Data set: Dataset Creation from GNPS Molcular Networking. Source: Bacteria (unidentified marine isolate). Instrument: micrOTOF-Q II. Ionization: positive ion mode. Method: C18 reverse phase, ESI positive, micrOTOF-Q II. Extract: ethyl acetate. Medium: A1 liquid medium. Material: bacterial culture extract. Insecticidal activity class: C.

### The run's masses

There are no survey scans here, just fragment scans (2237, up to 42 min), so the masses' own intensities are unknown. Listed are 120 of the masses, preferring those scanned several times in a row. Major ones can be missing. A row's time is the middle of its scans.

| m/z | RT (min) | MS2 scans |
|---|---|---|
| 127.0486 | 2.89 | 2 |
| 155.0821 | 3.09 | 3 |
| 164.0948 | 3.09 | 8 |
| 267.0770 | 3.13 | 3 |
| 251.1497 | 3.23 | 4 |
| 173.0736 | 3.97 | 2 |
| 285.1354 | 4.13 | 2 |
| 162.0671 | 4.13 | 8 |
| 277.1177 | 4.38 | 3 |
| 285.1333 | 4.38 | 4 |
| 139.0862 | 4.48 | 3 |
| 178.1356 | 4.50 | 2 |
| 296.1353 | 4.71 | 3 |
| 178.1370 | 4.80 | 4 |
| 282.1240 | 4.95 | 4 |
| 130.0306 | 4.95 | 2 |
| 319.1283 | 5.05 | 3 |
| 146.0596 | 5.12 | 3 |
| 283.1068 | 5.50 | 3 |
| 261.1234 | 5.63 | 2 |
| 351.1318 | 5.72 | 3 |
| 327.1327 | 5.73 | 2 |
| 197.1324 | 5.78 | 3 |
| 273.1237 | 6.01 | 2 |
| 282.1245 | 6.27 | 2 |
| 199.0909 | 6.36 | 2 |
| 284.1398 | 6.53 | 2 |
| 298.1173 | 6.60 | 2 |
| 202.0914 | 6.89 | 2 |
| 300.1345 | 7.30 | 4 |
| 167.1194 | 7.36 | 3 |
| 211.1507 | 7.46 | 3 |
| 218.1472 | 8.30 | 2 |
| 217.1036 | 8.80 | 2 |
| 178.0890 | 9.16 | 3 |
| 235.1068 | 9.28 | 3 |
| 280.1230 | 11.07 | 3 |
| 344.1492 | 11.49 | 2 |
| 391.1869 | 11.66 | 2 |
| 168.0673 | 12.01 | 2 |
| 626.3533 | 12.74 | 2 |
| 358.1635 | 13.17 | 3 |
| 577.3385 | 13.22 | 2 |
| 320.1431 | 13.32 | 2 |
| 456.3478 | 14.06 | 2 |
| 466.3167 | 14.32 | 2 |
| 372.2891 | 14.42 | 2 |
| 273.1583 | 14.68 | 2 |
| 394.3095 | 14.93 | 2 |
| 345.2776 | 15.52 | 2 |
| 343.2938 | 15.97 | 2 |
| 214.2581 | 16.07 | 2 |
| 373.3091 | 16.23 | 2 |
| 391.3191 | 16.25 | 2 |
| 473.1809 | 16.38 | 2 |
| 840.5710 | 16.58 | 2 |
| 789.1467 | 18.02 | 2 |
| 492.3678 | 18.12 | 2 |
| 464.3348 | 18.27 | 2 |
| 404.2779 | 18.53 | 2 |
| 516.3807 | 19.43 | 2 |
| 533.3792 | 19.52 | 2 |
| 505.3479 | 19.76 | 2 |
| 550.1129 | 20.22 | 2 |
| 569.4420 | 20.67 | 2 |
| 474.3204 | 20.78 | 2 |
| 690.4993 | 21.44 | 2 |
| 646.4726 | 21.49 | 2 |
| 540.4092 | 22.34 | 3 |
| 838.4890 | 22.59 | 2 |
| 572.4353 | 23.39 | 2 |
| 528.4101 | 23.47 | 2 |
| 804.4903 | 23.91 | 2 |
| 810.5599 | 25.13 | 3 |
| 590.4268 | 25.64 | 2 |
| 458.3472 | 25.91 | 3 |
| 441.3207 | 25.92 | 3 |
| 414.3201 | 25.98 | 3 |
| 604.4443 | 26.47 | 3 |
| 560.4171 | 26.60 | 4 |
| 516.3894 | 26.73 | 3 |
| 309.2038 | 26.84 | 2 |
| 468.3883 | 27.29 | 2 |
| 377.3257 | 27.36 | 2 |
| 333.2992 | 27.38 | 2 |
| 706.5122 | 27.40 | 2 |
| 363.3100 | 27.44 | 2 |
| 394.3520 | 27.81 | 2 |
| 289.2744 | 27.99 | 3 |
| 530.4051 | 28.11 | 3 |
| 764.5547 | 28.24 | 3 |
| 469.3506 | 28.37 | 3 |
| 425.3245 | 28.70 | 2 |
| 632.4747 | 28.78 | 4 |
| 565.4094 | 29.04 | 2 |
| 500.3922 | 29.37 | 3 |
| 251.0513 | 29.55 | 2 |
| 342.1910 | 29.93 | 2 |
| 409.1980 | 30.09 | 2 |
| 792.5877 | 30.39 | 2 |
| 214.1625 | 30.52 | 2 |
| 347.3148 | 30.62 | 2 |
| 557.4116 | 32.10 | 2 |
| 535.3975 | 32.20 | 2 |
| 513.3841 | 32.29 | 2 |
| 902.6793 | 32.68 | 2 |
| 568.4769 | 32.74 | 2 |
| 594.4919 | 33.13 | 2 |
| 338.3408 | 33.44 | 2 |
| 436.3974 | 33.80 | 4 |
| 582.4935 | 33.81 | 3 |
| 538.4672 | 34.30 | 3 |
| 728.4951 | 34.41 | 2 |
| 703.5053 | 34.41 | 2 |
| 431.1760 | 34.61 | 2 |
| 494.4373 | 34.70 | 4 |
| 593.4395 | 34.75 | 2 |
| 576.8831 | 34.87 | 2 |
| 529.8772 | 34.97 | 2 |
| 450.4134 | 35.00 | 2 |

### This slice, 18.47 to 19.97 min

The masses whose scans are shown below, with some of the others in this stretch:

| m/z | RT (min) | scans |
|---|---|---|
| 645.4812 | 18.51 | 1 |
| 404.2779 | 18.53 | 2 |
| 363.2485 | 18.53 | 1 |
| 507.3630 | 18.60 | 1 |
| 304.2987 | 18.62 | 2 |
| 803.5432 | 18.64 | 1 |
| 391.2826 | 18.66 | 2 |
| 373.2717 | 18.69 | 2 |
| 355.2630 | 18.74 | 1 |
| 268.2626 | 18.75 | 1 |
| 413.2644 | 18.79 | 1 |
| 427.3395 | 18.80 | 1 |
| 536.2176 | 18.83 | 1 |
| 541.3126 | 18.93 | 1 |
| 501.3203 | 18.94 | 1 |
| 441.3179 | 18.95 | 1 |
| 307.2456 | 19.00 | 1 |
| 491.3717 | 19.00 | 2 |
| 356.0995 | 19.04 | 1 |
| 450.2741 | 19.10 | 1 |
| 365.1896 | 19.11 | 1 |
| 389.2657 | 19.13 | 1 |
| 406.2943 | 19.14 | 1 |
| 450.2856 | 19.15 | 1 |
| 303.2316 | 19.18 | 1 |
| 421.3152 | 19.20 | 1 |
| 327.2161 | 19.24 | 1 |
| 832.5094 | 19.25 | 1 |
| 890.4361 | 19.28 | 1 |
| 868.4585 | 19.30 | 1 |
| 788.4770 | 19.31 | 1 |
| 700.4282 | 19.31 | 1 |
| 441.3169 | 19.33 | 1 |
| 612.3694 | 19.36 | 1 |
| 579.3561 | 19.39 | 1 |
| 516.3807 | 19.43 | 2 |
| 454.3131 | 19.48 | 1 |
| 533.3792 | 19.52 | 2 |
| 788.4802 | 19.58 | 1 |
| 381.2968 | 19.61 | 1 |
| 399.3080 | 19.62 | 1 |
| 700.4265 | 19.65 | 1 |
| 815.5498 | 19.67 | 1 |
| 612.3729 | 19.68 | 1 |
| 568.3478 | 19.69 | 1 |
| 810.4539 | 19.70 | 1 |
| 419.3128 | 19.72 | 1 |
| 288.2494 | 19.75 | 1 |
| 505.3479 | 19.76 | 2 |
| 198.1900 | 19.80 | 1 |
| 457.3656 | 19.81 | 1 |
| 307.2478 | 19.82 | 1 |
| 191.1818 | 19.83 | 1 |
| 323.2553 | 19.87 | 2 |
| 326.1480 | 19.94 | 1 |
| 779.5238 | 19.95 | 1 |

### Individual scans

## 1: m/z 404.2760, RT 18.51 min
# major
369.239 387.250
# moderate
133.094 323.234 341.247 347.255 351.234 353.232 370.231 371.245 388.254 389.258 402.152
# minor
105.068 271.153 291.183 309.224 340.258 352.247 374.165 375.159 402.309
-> Assigned ions: 387.250 C24H35O4+, 369.239 C24H33O3+, 351.234 C24H31O2+, 347.255 C22H35O3+, 341.247 C23H33O2+, 323.234 C23H31O+. Best ion formula, uncertain: C24H38NO4+.

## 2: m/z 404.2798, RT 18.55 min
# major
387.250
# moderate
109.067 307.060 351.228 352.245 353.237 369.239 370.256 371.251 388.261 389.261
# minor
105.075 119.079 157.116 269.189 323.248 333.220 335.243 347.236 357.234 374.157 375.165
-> C24H38NO4+; most likely C24H34O4 as [M+NH4]+. No structure assigned.
Ranked candidates for C24H34O4 [M+NH4]+: Bufalin, CC12CCC(O)CC1CCC1C2CCC2(C)C(c3ccc(=O)oc3)CCC12O, p=9% | 1,7-Dioxo-5beta-chol-2-en-24-oic acid, CC(CCC(=O)O)C1CCC2C3C(=O)CC4CC=CC(=O)C4(C)C3CCC12C, p=4% | 7,12-Dioxochol-5-en-24-oic Acid, CC(CCC(=O)O)C1CCC2C3C(=O)C=C4CCCCC4(C)C3CC(=O)C12C, p=4% | 3,12-Dioxo-5beta-chol-14-en-24-oic Acid, CC(CCC(=O)O)C1CC=C2C3CCC4CC(=O)CCC4(C)C3CC(=O)C21C, p=4% | 3,12-Dioxochol-4-en-24-oic Acid, CC(CCC(=O)O)C1CCC2C3CCC4=CC(=O)CCC4(C)C3CC(=O)C12C, p=4% | not listed, p=75%

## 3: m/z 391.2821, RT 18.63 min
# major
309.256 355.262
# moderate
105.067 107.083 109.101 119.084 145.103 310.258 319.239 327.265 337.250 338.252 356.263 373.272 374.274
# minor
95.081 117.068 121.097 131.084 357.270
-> Level 2: 12-Ketolithocholic acid | C24H38O4 | [M+H]+ | C1(O)CCC2(C)C(CCC3C2CC(=O)C2(C)C(C(C)CCC(=O)O)CCC32)C1

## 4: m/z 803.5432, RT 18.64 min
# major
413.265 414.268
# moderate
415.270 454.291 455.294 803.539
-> Comes out with scan 3, and the two masses fit one molecule, C24H38O4, as [M+H]+ there and [2M+Na]+ here. That would make the ion C48H76NaO8+.

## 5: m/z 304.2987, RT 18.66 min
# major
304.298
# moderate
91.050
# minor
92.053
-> Ion formula C21H38N+; adduct and structure open. This scan alone may not settle the call.

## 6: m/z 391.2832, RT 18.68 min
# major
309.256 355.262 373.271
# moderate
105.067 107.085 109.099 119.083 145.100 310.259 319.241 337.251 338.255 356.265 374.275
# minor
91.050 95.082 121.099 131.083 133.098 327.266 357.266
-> The precursor loses H2O (water) to 373.271, H4O2 (two waters) to 355.262. Level 2: 12-Ketolithocholic acid | C24H38O4 | [M+H]+ | CC(CCC(=O)O)C1CCC2C3CCC4CC(O)CCC4(C)C3CC(=O)C12C

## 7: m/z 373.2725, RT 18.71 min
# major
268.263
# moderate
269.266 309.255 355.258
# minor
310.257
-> Ion formula C24H37O3+; adduct and structure open. Another ion of the same compound would help confirm this. Much of the strong signal is not assigned to this ion.

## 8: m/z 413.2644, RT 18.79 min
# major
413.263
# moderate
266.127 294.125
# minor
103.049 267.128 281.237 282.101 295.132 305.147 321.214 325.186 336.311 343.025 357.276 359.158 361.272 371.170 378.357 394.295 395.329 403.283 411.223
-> Ion formula C24H38NaO4+; adduct and structure open. Another ion of the same compound would help confirm this.

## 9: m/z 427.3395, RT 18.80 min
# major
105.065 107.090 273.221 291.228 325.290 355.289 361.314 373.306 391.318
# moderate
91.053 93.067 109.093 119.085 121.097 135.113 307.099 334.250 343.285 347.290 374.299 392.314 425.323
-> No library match. No formula scored well. Neutral losses: 2 H2O to 391.318, 3 H2O to 373.306.

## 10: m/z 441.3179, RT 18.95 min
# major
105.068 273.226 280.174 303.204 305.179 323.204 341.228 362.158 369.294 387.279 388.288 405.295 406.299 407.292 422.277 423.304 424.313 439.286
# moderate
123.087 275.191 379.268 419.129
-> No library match. No formula scored well. Neutral losses: H2O to 423.304, 2 H2O to 405.295.

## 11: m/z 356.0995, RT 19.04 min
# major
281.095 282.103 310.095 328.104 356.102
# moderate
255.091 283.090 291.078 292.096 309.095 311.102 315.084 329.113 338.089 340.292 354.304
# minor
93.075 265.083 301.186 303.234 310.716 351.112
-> Fragments: 338.089 C21H12N3O2+, 328.104 C20H14N3O2+, 310.095 C20H12N3O+, 282.103 C19H12N3+, 255.091 C18H11N2+. C21H14N3O3+; most likely C21H13N3O3 as [M+H]+. No structure assigned.
Ranked candidates for C21H13N3O3 [M+H]+: O=C(O)c1cc2c([nH]c3ccccc32)c(=O)c(-c2c[nH]c3ccccc23)n1, p=33% | Pityriacitrin B, O=C(O)c1cc2c([nH]c3ccccc32)c(C(=O)c2c[nH]c3ccccc23)n1, p=4% | not listed, p=63%

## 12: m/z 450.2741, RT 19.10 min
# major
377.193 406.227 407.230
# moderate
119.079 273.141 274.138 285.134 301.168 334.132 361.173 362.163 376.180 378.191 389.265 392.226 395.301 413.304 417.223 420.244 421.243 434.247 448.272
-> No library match. Tentative formulas, best first: C27H36N3O3+ 0.12. By mass alone: 119.079 C4H11N2O2+.

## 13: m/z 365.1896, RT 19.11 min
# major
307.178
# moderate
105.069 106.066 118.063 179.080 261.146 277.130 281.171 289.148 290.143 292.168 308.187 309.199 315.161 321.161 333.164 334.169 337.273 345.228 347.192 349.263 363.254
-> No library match. No formula scored well. Neutral losses: CH4O to 333.164.

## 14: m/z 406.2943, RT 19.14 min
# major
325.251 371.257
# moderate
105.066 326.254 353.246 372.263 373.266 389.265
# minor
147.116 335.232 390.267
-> Fragments: 371.257 C24H35O3+, 353.246 C24H33O2+, 325.251 C23H33O+. C24H40NO4+; most likely C24H36O4 as [M+NH4]+. No structure assigned. Class: Steroids and steroid derivatives.
Ranked candidates for C24H36O4 [M+NH4]+: 3,12-Diketocholanic acid, CC(CCC(=O)O)C1CCC2C3CCC4CC(=O)CCC4(C)C3CC(=O)C12C, p=45% | 3,7-Diketocholanic acid, CC(CCC(=O)O)C1CCC2C3C(=O)CC4CC(=O)CCC4(C)C3CCC12C, p=7% | not listed, p=48%

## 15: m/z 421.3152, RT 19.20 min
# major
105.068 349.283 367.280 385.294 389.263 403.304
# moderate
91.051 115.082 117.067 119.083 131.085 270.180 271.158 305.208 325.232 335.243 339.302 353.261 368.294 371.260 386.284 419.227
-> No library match. Tentative formulas, best first: C23H41N4O3+ 0.16. Neutral losses: H2O to 403.304, 2 H2O to 385.294, 3 H2O to 367.280.

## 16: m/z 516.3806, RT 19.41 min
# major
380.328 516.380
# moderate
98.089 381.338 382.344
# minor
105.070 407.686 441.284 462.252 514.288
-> Best ion formula, uncertain: C35H50NO2+.
Ranked candidates for C35H49NO2 [M+H]+: CC1CCC2C(C)C3C(CC4C5CC=C6CC(OC(=O)Cc7ccccc7)CCC6(C)C5CCC43C)N2C1 (in silico), p=8% | CC1CCC2C(C)C3CCC4C(CC5C4CC=C4CC(OC(=O)Cc6ccccc6)CCC45C)C3CN2C1 (in silico), p=6% | not listed, p=86%

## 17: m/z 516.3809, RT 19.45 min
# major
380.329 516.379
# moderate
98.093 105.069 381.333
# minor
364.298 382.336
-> Assigned ions: 380.329 C27H42N+, 105.069 C8H9+. Best ion formula, uncertain: C35H50NO2+. Class: Steroids and steroid derivatives.
Ranked candidates for C35H49NO2 [M+H]+: CC1CCC2C(C)C3C(CC4C5CC=C6CC(OC(=O)Cc7ccccc7)CCC6(C)C5CCC43C)N2C1 (in silico), p=8% | CC1CCC2C(C)C3CCC4C(CC5C4CC=C4CC(OC(=O)Cc6ccccc6)CCC45C)C3CN2C1 (in silico), p=6% | not listed, p=86%

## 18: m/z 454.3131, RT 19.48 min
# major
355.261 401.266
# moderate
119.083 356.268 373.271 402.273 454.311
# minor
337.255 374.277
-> Fragment formulas: 401.266 C25H37O4+, 373.271 C24H37O3+, 355.261 C24H35O2+. C25H44NO6+; most likely C25H40O6 as [M+NH4]+. No structure assigned.
Ranked candidates for C25H40O6 [M+NH4]+: CC(CCC(=O)O)C1CCC2C3C(O)CC4CC(OC=O)CCC4(C)C3CC(O)C12C (in silico), p=8% | CC(CC(C(=O)O)C(=O)O)C1CCC2C3CCC4CC(O)CCC4(C)C3CC(O)C12C, p=6% | not listed, p=86%

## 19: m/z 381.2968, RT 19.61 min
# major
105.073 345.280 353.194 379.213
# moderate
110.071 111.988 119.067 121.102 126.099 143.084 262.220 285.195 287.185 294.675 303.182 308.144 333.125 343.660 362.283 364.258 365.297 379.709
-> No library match. No formula scored well. By mass alone: 121.102 C9H13+.

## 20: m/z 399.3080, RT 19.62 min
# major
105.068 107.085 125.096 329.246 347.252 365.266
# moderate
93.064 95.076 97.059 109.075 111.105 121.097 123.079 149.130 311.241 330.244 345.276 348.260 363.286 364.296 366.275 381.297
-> Assigned ions: 365.266 C22H37O4+, 363.286 C23H39O3+, 329.246 C22H33O2+, 125.096 C8H13O+, 107.085 C8H11+, 105.068 C8H9+. Best ion formula, uncertain: C23H43O5+.

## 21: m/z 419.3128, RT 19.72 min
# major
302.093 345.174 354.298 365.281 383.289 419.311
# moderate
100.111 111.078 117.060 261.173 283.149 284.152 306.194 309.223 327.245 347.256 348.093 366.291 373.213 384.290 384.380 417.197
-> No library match. No formula scored well. Neutral losses: 2 H2O to 383.289, 3 H2O to 365.281. By mass alone: 100.111 C6H14N+.

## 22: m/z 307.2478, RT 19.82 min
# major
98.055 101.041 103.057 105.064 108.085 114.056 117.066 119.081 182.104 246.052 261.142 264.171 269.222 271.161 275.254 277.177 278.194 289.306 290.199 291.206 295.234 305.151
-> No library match. No formula scored well. By mass alone: 105.064 C3H9N2O2+.

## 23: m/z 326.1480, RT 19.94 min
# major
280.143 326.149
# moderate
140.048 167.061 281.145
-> Peaks explained: 280.143 C17H18N3O+, 140.048 C10H6N+. C18H20N3O3+; most likely C18H19N3O3 as [M+H]+. No structure assigned.
Ranked candidates for C18H19N3O3 [M+H]+: CC(C)CC(NC(=O)c1cc2c(cn1)[nH]c1ccccc12)C(=O)O, p=9% | CCC(C)C(NC(=O)c1cc2c(cn1)[nH]c1ccccc12)C(=O)O, p=5% | not listed, p=86%

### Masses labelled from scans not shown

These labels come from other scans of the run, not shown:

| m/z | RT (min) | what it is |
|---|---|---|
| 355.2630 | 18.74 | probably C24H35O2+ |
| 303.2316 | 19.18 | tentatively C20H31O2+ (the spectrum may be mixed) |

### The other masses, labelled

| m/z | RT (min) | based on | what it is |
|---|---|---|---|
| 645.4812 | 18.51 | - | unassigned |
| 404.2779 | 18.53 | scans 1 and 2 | probably C24H34O4 [M+NH4]+ |
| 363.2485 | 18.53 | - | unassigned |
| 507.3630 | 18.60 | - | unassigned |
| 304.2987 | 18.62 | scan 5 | probably C21H38N+ |
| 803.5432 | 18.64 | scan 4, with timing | probably [2M+Na]+ of the molecule that gives 391.2826 (putatively 12-Ketolithocholic acid) |
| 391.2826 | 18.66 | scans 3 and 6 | putatively 12-Ketolithocholic acid, C24H38O4 [M+H]+ |
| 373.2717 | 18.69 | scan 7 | probably C24H37O3+ (the spectrum may be mixed) |
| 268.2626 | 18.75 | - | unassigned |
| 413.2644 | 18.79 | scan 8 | probably C24H38NaO4+ |
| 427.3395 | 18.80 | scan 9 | unassigned |
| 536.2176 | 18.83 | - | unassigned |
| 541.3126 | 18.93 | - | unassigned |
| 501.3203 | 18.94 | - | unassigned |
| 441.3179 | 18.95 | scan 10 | unassigned |
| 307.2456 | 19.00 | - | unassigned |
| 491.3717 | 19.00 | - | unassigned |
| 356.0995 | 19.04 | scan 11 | probably C21H13N3O3 [M+H]+ |
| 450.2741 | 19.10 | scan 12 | unassigned |
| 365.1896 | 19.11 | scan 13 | unassigned |
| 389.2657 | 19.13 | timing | probably [M+H]+ of the molecule that gives 406.2943 (C24H36O4) |
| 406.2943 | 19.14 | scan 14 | probably C24H36O4 [M+NH4]+ |
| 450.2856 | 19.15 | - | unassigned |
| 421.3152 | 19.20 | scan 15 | unassigned |
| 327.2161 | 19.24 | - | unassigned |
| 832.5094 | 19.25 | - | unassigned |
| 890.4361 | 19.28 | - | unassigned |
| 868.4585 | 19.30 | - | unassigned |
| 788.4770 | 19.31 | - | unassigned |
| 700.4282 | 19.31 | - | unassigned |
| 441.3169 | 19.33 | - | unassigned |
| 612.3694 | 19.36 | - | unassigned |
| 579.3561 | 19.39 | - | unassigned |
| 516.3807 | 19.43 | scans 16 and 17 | tentatively C35H50NO2+ |
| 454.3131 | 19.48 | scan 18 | probably C25H40O6 [M+NH4]+ |
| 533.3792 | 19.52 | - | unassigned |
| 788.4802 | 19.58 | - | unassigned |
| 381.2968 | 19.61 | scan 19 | unassigned |
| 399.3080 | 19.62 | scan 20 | tentatively C23H43O5+ |
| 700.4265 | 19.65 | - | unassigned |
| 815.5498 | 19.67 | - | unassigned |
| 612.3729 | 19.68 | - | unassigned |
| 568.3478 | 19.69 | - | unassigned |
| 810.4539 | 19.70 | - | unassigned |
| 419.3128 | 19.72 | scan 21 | unassigned |
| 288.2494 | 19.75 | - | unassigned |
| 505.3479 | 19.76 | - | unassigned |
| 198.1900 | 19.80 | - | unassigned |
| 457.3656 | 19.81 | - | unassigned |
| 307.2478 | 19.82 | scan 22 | unassigned |
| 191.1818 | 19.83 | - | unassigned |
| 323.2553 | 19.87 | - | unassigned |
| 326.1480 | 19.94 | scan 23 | probably C18H19N3O3 [M+H]+ |
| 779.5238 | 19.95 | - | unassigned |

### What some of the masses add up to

- At 18.66 min, 2 masses probably come from one molecule, putatively 12-Ketolithocholic acid (C24H38O4): 391.2826 [M+H]+ and 803.5432 [2M+Na]+.
- At 19.14 min, 2 masses probably come from one molecule, C24H36O4: 406.2943 [M+NH4]+ and 389.2657 [M+H]+.